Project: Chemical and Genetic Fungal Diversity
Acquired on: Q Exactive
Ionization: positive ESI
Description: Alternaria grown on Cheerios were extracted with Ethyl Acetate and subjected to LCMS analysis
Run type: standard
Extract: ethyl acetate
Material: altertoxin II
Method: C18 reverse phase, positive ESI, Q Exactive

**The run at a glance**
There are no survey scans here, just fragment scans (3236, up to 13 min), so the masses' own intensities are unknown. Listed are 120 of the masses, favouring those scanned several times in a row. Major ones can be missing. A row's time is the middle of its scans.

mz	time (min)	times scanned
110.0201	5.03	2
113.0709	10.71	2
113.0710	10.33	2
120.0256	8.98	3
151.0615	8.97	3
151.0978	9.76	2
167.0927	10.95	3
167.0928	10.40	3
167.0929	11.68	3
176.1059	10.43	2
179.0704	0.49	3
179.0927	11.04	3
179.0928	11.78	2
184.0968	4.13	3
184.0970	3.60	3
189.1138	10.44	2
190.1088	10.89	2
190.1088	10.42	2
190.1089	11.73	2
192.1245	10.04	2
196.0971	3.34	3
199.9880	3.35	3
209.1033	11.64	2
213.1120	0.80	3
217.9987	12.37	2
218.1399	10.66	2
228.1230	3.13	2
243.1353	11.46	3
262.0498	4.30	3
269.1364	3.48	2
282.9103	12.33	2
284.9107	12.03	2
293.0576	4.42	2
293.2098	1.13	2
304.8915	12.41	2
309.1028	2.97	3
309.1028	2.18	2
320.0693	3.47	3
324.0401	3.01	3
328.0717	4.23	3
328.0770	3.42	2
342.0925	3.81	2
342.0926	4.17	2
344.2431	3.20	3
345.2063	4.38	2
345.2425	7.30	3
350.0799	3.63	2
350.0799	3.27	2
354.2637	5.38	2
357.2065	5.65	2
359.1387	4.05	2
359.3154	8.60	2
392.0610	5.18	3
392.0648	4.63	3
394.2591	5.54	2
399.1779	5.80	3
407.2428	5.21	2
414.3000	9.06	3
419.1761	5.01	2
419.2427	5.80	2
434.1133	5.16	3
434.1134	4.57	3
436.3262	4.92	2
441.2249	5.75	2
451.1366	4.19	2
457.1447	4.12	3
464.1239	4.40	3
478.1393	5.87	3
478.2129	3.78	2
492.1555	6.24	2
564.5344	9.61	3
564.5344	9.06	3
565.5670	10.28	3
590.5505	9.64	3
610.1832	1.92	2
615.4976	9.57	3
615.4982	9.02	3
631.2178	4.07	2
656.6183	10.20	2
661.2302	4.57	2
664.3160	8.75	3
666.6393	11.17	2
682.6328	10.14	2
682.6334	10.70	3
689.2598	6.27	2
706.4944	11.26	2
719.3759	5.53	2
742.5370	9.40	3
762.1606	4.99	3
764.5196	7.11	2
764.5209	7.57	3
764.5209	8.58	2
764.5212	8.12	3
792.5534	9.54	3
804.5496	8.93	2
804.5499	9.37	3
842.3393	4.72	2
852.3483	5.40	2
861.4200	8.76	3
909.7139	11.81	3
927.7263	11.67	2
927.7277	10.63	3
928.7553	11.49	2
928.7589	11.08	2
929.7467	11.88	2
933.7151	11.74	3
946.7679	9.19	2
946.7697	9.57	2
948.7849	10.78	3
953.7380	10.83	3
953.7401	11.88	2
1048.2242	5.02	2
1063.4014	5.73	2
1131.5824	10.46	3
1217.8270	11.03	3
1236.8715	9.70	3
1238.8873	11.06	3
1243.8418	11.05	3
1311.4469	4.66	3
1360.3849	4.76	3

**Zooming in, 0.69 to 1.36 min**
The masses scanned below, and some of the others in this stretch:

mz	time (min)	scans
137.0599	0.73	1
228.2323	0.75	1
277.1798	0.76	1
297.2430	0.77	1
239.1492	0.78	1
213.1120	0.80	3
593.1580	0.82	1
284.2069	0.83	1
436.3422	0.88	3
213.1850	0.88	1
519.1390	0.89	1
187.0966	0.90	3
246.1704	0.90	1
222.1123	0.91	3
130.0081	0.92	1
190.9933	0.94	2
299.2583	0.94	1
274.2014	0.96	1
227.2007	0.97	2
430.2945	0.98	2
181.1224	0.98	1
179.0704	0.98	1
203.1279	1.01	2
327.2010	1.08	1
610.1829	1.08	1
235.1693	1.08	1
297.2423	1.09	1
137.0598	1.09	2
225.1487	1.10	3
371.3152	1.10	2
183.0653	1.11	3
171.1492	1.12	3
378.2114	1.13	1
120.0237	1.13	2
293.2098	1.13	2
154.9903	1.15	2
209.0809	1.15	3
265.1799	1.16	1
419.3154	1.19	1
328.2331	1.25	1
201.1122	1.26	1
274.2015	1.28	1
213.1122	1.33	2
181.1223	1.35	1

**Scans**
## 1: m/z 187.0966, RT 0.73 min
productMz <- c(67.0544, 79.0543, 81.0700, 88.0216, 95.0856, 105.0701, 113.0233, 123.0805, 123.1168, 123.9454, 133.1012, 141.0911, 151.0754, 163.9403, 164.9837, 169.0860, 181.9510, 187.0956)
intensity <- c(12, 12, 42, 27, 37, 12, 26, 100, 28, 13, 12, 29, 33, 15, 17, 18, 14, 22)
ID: The ion is C9H15O4+.
Peak formulas, by exact mass: 67.0544 = C5H7+; 79.0543 = C6H7+; 81.0700 = C6H9+; 95.0856 = C7H11+ (C2H4O4 lost); 105.0701 = C8H9+; 113.0233 = C5H5O3+ (C4H10O lost); 123.0805 = C8H11O+ (CH2O2 + H2O lost); 141.0911 = C8H13O2+ (CH2O2 lost); 151.0754 = C9H11O2+ (2 H2O lost); 169.0860 = C9H13O3+ (H2O lost); 187.0956 = C9H15O4+ (precursor)

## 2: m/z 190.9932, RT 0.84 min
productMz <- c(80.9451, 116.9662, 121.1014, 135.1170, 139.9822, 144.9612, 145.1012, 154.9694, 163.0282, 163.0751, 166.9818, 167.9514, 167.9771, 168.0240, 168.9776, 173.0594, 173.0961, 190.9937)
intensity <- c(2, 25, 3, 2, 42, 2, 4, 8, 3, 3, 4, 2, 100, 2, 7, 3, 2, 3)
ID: Reads as inorganic or metal-containing ion.

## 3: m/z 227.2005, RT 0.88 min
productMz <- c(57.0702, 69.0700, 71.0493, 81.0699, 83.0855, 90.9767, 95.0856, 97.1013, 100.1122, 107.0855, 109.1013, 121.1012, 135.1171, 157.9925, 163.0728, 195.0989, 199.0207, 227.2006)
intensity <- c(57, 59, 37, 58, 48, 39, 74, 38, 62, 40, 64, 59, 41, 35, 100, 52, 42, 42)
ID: The ion is C14H27O2+.
Peak formulas, by exact mass: 57.0702 = C4H9+; 69.0700 = C5H9+; 71.0493 = C4H7O+; 81.0699 = C6H9+; 83.0855 = C6H11+; 95.0856 = C7H11+; 97.1013 = C7H13+; 107.0855 = C8H11+; 109.1013 = C8H13+; 121.1012 = C9H13+; 227.2006 = C14H27O2+ (precursor)

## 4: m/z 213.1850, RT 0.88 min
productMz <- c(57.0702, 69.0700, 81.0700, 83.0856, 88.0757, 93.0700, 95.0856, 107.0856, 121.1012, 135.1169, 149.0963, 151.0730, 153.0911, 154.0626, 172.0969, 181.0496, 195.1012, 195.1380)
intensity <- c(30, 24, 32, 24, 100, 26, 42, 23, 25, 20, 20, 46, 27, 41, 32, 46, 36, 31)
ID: Ion C13H25O2+, likely [M+H]+ of C13H24O2; structure open.

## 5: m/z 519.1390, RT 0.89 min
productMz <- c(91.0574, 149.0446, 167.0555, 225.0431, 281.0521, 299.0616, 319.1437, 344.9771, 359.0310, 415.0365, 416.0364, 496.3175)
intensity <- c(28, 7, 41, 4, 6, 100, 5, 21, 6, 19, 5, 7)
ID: Reads as siloxane background ion.

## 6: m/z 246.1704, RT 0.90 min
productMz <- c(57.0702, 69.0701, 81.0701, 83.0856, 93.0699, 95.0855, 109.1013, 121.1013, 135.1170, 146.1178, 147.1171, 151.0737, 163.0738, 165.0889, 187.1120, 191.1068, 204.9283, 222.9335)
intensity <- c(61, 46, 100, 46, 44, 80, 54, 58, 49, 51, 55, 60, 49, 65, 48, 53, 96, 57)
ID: Tentative composition C12H24NO4+.
Peak formulas, by exact mass: 57.0702 = C4H9+; 69.0701 = C5H9+; 81.0701 = C6H9+; 83.0856 = C6H11+; 93.0699 = C7H9+; 95.0855 = C7H11+; 109.1013 = C8H13+; 121.1013 = C9H13+; 135.1170 = C10H15+; 147.1171 = C11H15+

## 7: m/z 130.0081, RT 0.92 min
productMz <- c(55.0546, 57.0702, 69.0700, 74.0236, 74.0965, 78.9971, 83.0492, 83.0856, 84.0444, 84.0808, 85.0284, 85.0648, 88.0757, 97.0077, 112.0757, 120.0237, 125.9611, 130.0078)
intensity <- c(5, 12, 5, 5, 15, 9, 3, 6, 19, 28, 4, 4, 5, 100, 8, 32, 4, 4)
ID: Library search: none. No confident formula.

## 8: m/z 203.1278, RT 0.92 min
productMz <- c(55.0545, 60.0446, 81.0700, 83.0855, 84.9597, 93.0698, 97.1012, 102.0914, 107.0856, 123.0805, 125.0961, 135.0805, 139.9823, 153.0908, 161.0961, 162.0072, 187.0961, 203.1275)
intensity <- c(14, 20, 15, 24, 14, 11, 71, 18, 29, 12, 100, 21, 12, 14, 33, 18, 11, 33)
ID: Tentatively COC(=O)CCCCCCCC(=O)O or a related isomer (C10H18O4, [M+H]+).
Peak formulas, by exact mass: 55.0545 = C4H7+; 81.0700 = C6H9+; 83.0855 = C6H11+; 93.0698 = C7H9+; 97.1012 = C7H13+; 107.0856 = C8H11+; 123.0805 = C8H11O+; 125.0961 = C8H13O+ (C2H6O3 lost); 135.0805 = C9H11O+; 153.0908 = C9H13O2+; 187.0961 = C9H15O4+ (CH4 lost); 203.1275 = C10H19O4+ (precursor)
Candidates for C10H18O4 [M+H]+, with the chance of each: COC(=O)CCCCCCCC(=O)O (36%); Sebacic acid, O=C(O)CCCCCCCCC(=O)O (9%); something else (55%)

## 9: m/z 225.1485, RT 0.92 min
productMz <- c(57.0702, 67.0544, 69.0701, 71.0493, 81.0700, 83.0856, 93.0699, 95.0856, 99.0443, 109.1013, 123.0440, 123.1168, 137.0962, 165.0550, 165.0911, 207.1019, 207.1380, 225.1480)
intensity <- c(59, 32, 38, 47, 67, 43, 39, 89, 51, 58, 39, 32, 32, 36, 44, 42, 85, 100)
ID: Ion C13H21O3+, likely [M+H]+ of C13H20O3; structure open.
Peak formulas, by exact mass: 57.0702 = C4H9+; 67.0544 = C5H7+; 69.0701 = C5H9+; 71.0493 = C4H7O+; 81.0700 = C6H9+; 83.0856 = C6H11+; 93.0699 = C7H9+; 95.0856 = C7H11+; 99.0443 = C5H7O2+; 109.1013 = C8H13+; 123.0440 = C7H7O2+; 123.1168 = C9H15+; 137.0962 = C9H13O+ (C4H8O2 lost); 165.0911 = C10H13O2+ (C3H8O lost); 207.1380 = C13H19O2+ (H2O lost); 225.1480 = C13H21O3+ (precursor)

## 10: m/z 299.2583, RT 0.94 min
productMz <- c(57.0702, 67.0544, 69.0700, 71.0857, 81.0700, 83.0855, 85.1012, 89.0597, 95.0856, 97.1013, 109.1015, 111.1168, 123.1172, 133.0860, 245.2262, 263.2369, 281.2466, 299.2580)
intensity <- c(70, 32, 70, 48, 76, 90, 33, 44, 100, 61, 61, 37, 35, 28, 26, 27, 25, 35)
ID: The ion is C18H35O3+.
Peak formulas, by exact mass: 57.0702 = C4H9+; 67.0544 = C5H7+; 69.0700 = C5H9+; 71.0857 = C5H11+; 81.0700 = C6H9+; 83.0855 = C6H11+; 85.1012 = C6H13+; 95.0856 = C7H11+; 97.1013 = C7H13+; 109.1015 = C8H13+; 111.1168 = C8H15+; 123.1172 = C9H15+; 245.2262 = C18H29+ (3 H2O lost); 263.2369 = C18H31O+ (2 H2O lost); 281.2466 = C18H33O2+ (H2O lost); 299.2580 = C18H35O3+ (precursor)

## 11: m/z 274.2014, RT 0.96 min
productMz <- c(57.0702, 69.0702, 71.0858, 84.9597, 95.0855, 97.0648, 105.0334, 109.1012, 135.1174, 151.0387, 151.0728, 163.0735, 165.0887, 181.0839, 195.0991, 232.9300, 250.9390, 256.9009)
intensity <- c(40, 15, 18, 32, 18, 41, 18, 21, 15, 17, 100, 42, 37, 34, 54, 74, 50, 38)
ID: Tentative composition C14H28NO4+.

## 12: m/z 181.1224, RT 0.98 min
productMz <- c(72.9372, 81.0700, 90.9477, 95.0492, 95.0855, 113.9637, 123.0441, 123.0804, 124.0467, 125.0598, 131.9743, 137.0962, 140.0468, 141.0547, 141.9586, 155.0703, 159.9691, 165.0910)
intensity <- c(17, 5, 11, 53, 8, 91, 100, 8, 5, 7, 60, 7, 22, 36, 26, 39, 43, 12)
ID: Tentative composition C11H17O2+. Much of the strong signal is not assigned to this ion.

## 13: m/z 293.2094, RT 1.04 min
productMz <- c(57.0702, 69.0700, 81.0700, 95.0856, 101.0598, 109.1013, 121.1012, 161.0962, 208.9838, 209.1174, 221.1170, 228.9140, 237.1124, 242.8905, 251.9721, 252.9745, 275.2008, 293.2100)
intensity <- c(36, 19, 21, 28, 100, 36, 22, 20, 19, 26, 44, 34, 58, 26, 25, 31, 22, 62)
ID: Tentative composition C16H30NaO3+. This ion alone may not settle the call.

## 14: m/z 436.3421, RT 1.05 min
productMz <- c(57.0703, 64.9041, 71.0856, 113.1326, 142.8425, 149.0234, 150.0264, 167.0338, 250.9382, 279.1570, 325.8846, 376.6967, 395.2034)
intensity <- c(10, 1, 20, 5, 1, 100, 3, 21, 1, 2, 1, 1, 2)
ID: Ion C26H46NO4+, likely [M+NH4]+ of C26H42O4; structure open.
Peak formulas, by exact mass: 57.0703 = C4H9+; 71.0856 = C5H11+; 113.1326 = C8H17+; 149.0234 = C8H5O3+; 167.0338 = C8H7O4+
Candidates for C26H42O4 [M+NH4]+, with the chance of each: Dinonyl phthalate, CCCCCCCCCOC(=O)c1ccccc1C(=O)OCCCCCCCCC (11%); Octyl decyl phthalate, CCCCCCCCCCOC(=O)c1ccccc1C(=O)OCCCCCCCC (5%); 1-O-heptyl 2-O-undecyl benzene-1,2-dicarboxylate, CCCCCCCCCCCOC(=O)c1ccccc1C(=O)OCCCCCCC (4%); bis(2-ethylheptyl) benzene-1,2-dicarboxylate, CCCCCC(CC)COC(=O)c1ccccc1C(=O)OCC(CC)CCCCC (3%); something else (77%)

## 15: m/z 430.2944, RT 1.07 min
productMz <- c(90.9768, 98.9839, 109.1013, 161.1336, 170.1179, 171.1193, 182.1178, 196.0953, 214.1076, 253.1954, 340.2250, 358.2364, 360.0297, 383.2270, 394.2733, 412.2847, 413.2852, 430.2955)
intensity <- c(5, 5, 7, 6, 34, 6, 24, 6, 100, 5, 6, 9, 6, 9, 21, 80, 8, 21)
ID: Level 3: C26H39NO4 | [M+H]+ | CCC(C)c1c(O)c(C(=O)C2C3C(C)CC(C)CC3C=CC2C2(C)OC2C)c(O)n1C or isomer.
Peak formulas, by exact mass: 109.1013 = C8H13+; 170.1179 = C9H16NO2+; 182.1178 = C10H16NO2+; 214.1076 = C10H16NO4+; 394.2733 = C26H36NO2+ (2 H2O lost); 412.2847 = C26H38NO3+ (H2O lost); 430.2955 = C26H40NO4+ (precursor)

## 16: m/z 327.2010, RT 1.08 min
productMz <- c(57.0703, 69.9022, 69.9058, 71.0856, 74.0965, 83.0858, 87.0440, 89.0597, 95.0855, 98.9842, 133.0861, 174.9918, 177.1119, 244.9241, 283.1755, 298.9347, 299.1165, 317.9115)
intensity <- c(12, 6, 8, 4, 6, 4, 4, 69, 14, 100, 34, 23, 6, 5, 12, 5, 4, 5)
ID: The ion is C14H31O8+.
Peak formulas, by exact mass: 57.0703 = C4H9+; 71.0856 = C5H11+; 83.0858 = C6H11+; 87.0440 = C4H7O2+; 89.0597 = C4H9O2+; 95.0855 = C7H11+; 133.0861 = C6H13O3+; 177.1119 = C8H17O4+; 283.1755 = C12H27O7+ (C2H4O lost)

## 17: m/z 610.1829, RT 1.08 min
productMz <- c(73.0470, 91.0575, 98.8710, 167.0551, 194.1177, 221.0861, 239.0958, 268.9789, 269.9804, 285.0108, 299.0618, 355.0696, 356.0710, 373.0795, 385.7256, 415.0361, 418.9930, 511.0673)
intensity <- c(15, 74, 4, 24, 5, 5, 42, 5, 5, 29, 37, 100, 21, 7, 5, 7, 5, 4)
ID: Reads as siloxane background ion.

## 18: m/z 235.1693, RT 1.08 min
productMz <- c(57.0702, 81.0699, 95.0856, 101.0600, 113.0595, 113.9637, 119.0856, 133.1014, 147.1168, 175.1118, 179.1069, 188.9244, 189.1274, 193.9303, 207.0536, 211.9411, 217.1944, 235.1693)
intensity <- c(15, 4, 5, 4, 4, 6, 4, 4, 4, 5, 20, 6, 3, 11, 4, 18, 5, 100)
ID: Ion C15H23O2+, likely [M+H]+ of C15H22O2; structure open.
Peak formulas, by exact mass: 57.0702 = C4H9+; 81.0699 = C6H9+; 95.0856 = C7H11+; 101.0600 = C5H9O2+; 113.0595 = C6H9O2+; 119.0856 = C9H11+; 133.1014 = C10H13+; 147.1168 = C11H15+ (C4H8O2 lost); 175.1118 = C12H15O+ (C3H8O lost); 179.1069 = C11H15O2+ (C4H8 lost); 189.1274 = C13H17O+ (C2H6O lost); 235.1693 = C15H23O2+ (precursor)

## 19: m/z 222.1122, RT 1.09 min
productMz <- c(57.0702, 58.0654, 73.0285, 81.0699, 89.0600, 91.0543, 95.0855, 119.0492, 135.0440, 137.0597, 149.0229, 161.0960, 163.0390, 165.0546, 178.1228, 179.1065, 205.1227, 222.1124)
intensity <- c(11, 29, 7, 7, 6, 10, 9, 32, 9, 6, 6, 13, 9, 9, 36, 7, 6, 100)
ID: The ion is C12H16NO3+.
Peak formulas, by exact mass: 57.0702 = C4H9+; 58.0654 = C3H8N+; 73.0285 = C3H5O2+; 81.0699 = C6H9+; 91.0543 = C7H7+; 95.0855 = C7H11+; 119.0492 = C8H7O+; 135.0440 = C8H7O2+ (C4H9NO lost); 137.0597 = C8H9O2+ (C4H7NO lost); 149.0229 = C8H5O3+ (C4H11N lost); 161.0960 = C11H13O+ (CH3NO2 lost); 163.0390 = C9H7O3+ (C3H9N lost); 165.0546 = C9H9O3+ (C3H7N lost); 178.1228 = C11H16NO+ (CO2 lost); 179.1065 = C11H15O2+ (HNCO lost); 222.1124 = C12H16NO3+ (precursor)

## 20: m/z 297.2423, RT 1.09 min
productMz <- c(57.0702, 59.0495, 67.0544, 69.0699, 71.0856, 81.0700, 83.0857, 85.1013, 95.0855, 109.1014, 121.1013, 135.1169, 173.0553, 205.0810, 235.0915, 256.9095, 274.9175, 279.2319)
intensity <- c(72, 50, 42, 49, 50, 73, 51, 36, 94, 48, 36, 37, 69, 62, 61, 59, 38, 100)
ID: The ion is C18H33O3+.
Peak formulas, by exact mass: 57.0702 = C4H9+; 59.0495 = C3H7O+; 67.0544 = C5H7+; 69.0699 = C5H9+; 71.0856 = C5H11+; 81.0700 = C6H9+; 83.0857 = C6H11+; 85.1013 = C6H13+; 95.0855 = C7H11+; 109.1014 = C8H13+; 121.1013 = C9H13+; 135.1169 = C10H15+; 279.2319 = C18H31O2+ (H2O lost)

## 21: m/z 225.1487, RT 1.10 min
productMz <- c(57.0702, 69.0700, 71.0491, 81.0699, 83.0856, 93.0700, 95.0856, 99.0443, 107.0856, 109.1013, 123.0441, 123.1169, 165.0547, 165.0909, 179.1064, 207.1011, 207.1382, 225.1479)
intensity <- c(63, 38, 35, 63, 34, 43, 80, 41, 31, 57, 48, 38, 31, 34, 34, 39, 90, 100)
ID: Ion C13H21O3+, likely [M+H]+ of C13H20O3; structure open.
Peak formulas, by exact mass: 57.0702 = C4H9+; 69.0700 = C5H9+; 71.0491 = C4H7O+; 81.0699 = C6H9+; 83.0856 = C6H11+; 93.0700 = C7H9+; 95.0856 = C7H11+; 99.0443 = C5H7O2+; 107.0856 = C8H11+; 109.1013 = C8H13+; 123.0441 = C7H7O2+; 123.1169 = C9H15+; 165.0909 = C10H13O2+ (C3H8O lost); 179.1064 = C11H15O2+ (C2H6O lost); 207.1382 = C13H19O2+ (H2O lost); 225.1479 = C13H21O3+ (precursor)

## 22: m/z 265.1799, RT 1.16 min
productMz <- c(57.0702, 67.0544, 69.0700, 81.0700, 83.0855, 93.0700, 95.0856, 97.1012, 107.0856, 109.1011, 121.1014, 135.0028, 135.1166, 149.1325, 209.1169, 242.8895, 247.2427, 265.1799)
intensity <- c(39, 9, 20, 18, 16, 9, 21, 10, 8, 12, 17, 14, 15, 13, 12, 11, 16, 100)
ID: Tentative composition C16H25O3+.
Peak formulas, by exact mass: 57.0702 = C4H9+; 67.0544 = C5H7+; 69.0700 = C5H9+; 81.0700 = C6H9+; 83.0855 = C6H11+; 93.0700 = C7H9+; 95.0856 = C7H11+; 97.1012 = C7H13+; 107.0856 = C8H11+; 109.1011 = C8H13+; 121.1014 = C9H13+; 135.1166 = C10H15+; 149.1325 = C11H17+; 209.1169 = C12H17O3+ (C4H8 lost); 265.1799 = C16H25O3+ (precursor)

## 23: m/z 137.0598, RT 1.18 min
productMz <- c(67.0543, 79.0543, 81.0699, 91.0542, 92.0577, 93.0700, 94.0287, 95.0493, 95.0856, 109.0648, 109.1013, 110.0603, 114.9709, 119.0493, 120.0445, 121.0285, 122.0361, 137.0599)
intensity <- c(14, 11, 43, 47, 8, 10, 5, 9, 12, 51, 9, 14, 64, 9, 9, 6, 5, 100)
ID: The ion is C8H9O2+.
Peak formulas, by exact mass: 67.0543 = C5H7+ (C3H2O2 lost); 79.0543 = C6H7+ (C2H2O2 lost); 81.0699 = C6H9+ (C2O2 lost); 91.0542 = C7H7+ (CH2O2 lost); 93.0700 = C7H9+ (CO2 lost); 95.0493 = C6H7O+ (C2H2O lost); 109.0648 = C7H9O+ (CO lost); 119.0493 = C8H7O+ (H2O lost); 121.0285 = C7H5O2+ (CH4 lost); 137.0599 = C8H9O2+ (precursor)

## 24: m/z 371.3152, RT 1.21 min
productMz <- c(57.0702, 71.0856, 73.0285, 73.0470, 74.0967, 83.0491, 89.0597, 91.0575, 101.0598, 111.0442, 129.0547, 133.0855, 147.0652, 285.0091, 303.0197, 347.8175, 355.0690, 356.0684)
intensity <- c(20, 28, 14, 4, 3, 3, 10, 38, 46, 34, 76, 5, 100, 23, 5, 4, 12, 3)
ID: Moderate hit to Di(2-ethylhexyl) adipate, C(CCC)C(CC)COC(=O)CCCCC(=O)OCC(CC)CCCC; C22H42O4 as [M+H]+. The formula is firmer than the structure.
Peak formulas, by exact mass: 57.0702 = C4H9+; 71.0856 = C5H11+; 101.0598 = C5H9O2+; 111.0442 = C6H7O2+; 129.0547 = C6H9O3+; 147.0652 = C6H11O4+

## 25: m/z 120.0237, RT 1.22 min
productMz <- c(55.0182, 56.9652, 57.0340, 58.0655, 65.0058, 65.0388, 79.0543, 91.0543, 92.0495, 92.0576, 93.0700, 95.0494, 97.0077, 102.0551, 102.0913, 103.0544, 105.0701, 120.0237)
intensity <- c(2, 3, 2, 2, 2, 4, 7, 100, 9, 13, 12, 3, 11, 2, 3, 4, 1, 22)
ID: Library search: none. No confident formula.

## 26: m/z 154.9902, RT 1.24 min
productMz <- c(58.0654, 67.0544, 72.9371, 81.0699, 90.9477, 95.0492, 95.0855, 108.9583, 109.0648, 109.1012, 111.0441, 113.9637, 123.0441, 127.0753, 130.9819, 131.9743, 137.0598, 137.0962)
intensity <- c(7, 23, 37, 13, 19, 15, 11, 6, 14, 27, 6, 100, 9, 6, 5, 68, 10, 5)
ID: Likely iron adduct ion: FeC4H7N2O+.

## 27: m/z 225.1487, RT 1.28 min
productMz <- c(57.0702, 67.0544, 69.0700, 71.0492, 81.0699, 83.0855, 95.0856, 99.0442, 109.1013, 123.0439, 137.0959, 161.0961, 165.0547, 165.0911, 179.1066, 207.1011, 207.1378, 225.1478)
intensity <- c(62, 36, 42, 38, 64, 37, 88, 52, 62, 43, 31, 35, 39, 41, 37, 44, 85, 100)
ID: The ion is C13H21O3+.
Peak formulas, by exact mass: 57.0702 = C4H9+; 67.0544 = C5H7+; 69.0700 = C5H9+; 71.0492 = C4H7O+; 81.0699 = C6H9+; 83.0855 = C6H11+; 95.0856 = C7H11+; 99.0442 = C5H7O2+; 109.1013 = C8H13+; 123.0439 = C7H7O2+; 137.0959 = C9H13O+ (C4H8O2 lost); 161.0961 = C11H13O+; 165.0911 = C10H13O2+ (C3H8O lost); 179.1066 = C11H15O2+ (C2H6O lost); 207.1378 = C13H19O2+ (H2O lost); 225.1478 = C13H21O3+ (precursor)

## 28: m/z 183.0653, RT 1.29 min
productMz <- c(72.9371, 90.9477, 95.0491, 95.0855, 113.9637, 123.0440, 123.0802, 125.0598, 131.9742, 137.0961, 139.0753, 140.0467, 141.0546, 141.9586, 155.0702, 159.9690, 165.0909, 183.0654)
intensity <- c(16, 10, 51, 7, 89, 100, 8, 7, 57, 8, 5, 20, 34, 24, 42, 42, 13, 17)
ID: Ion C9H11O4+, likely [M+H]+ of C9H10O4; structure open.
Peak formulas, by exact mass: 95.0491 = C6H7O+ (C3H4O3 lost); 95.0855 = C7H11+ (C2O4 lost); 123.0440 = C7H7O2+ (C2H4O2 lost); 125.0598 = C7H9O2+ (C2H2O2 lost); 139.0753 = C8H11O2+ (CO2 lost); 140.0467 = C7H8O3+•; 141.0546 = C7H9O3+ (C2H2O lost); 155.0702 = C8H11O3+ (CO lost); 183.0654 = C9H11O4+ (precursor)
Candidates for C9H10O4 [M+H]+, with the chance of each: Syringaldehyde, COc1cc(C=O)cc(OC)c1O (39%); something else (61%)

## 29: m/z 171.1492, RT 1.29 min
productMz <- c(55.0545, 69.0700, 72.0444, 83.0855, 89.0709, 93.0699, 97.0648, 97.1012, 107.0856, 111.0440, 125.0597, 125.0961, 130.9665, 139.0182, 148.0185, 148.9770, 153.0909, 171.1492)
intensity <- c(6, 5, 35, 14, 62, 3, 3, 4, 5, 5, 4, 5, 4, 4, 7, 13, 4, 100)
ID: Ion C9H19N2O+, likely [M+H]+ of C9H18N2O; structure open. This scan alone may not settle the call.
Peak formulas, by exact mass: 55.0545 = C4H7+; 69.0700 = C5H9+; 72.0444 = C3H6NO+ (C6H13N lost); 83.0855 = C6H11+ (C3H8N2O lost); 89.0709 = C3H9N2O+ (C6H10 lost); 93.0699 = C7H9+; 97.0648 = C6H9O+ (C3H10N2 lost); 97.1012 = C7H13+ (C2H6N2O lost); 107.0856 = C8H11+; 125.0961 = C8H13O+ (CH6N2 lost); 171.1492 = C9H19N2O+ (precursor)

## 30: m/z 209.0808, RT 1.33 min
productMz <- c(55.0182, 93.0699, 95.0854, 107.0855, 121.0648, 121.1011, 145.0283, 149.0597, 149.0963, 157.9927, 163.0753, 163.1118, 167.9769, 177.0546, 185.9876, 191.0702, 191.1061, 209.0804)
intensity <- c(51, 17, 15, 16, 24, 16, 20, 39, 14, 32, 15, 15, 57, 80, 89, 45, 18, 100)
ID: The ion is C11H13O4+.
Peak formulas, by exact mass: 55.0182 = C3H3O+; 93.0699 = C7H9+; 95.0854 = C7H11+; 107.0855 = C8H11+; 121.0648 = C8H9O+ (C3H4O3 lost); 121.1011 = C9H13+ (C2O4 lost); 145.0283 = C9H5O2+; 149.0597 = C9H9O2+ (C2H4O2 lost); 163.0753 = C10H11O2+ (CH2O2 lost); 177.0546 = C10H9O3+ (CH4O lost); 191.0702 = C11H11O3+ (H2O lost); 209.0804 = C11H13O4+ (precursor)

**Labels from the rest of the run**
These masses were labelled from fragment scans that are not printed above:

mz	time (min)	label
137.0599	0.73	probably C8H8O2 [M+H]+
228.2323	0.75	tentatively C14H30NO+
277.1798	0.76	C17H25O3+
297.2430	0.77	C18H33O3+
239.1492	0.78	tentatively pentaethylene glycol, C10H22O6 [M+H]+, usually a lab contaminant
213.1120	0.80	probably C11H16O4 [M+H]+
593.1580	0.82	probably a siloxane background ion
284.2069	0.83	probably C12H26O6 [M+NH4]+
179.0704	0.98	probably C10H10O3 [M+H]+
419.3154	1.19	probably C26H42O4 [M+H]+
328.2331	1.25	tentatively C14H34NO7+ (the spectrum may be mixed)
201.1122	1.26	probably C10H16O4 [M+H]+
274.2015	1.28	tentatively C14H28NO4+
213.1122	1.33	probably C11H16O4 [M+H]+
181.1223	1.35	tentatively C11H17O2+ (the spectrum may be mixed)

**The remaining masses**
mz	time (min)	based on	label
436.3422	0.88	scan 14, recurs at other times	probably C26H42O4 [M+NH4]+ (perhaps background, or a peak's tail)
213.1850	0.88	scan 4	probably C13H24O2 [M+H]+
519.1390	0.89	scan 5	probably a siloxane background ion
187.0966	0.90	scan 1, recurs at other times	C9H15O4+ (perhaps background, or a peak's tail)
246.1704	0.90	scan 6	tentatively C12H24NO4+
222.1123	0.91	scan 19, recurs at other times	C12H16NO3+ (perhaps background, or a peak's tail)
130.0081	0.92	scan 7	unlabelled
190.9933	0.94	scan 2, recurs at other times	probably an inorganic or metal-containing ion (perhaps background, or a peak's tail)
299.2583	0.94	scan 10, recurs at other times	C18H35O3+ (perhaps background, or a peak's tail)
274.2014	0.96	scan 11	tentatively C14H28NO4+
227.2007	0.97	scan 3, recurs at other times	C14H27O2+ (perhaps background, or a peak's tail)
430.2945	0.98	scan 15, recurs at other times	tentatively CCC(C)c1c(O)c(C(=O)C2C3C(C)CC(C)CC3C=CC2C2(C)OC2C)c(O)n1C or an isomer, C26H39NO4 [M+H]+ (perhaps background, or a peak's tail)
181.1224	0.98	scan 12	tentatively C11H17O2+ (the spectrum may be mixed)
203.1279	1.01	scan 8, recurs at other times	tentatively COC(=O)CCCCCCCC(=O)O or an isomer, C10H18O4 [M+H]+ (perhaps background, or a peak's tail)
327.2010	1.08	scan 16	C14H31O8+
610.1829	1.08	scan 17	probably a siloxane background ion
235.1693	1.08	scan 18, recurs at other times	probably C15H22O2 [M+H]+ (perhaps background, or a peak's tail)
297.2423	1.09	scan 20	C18H33O3+
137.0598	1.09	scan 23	C8H9O2+
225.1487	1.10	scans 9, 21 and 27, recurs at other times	probably C13H20O3 [M+H]+ (perhaps background, or a peak's tail)
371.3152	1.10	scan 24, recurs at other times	tentatively Di(2-ethylhexyl) adipate or an isomer, C22H42O4 [M+H]+, usually a lab contaminant (perhaps background, or a peak's tail)
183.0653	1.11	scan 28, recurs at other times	probably C9H10O4 [M+H]+ (perhaps background, or a peak's tail)
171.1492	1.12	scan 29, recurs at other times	probably C9H18N2O [M+H]+ (perhaps background, or a peak's tail)
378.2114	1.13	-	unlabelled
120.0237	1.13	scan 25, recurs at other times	unlabelled (perhaps background, or a peak's tail)
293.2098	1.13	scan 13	tentatively C16H30NaO3+
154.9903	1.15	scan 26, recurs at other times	probably an iron adduct ion (perhaps background, or a peak's tail)
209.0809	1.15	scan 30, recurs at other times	C11H13O4+ (perhaps background, or a peak's tail)
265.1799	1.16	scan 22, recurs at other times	tentatively C16H25O3+ (perhaps background, or a peak's tail)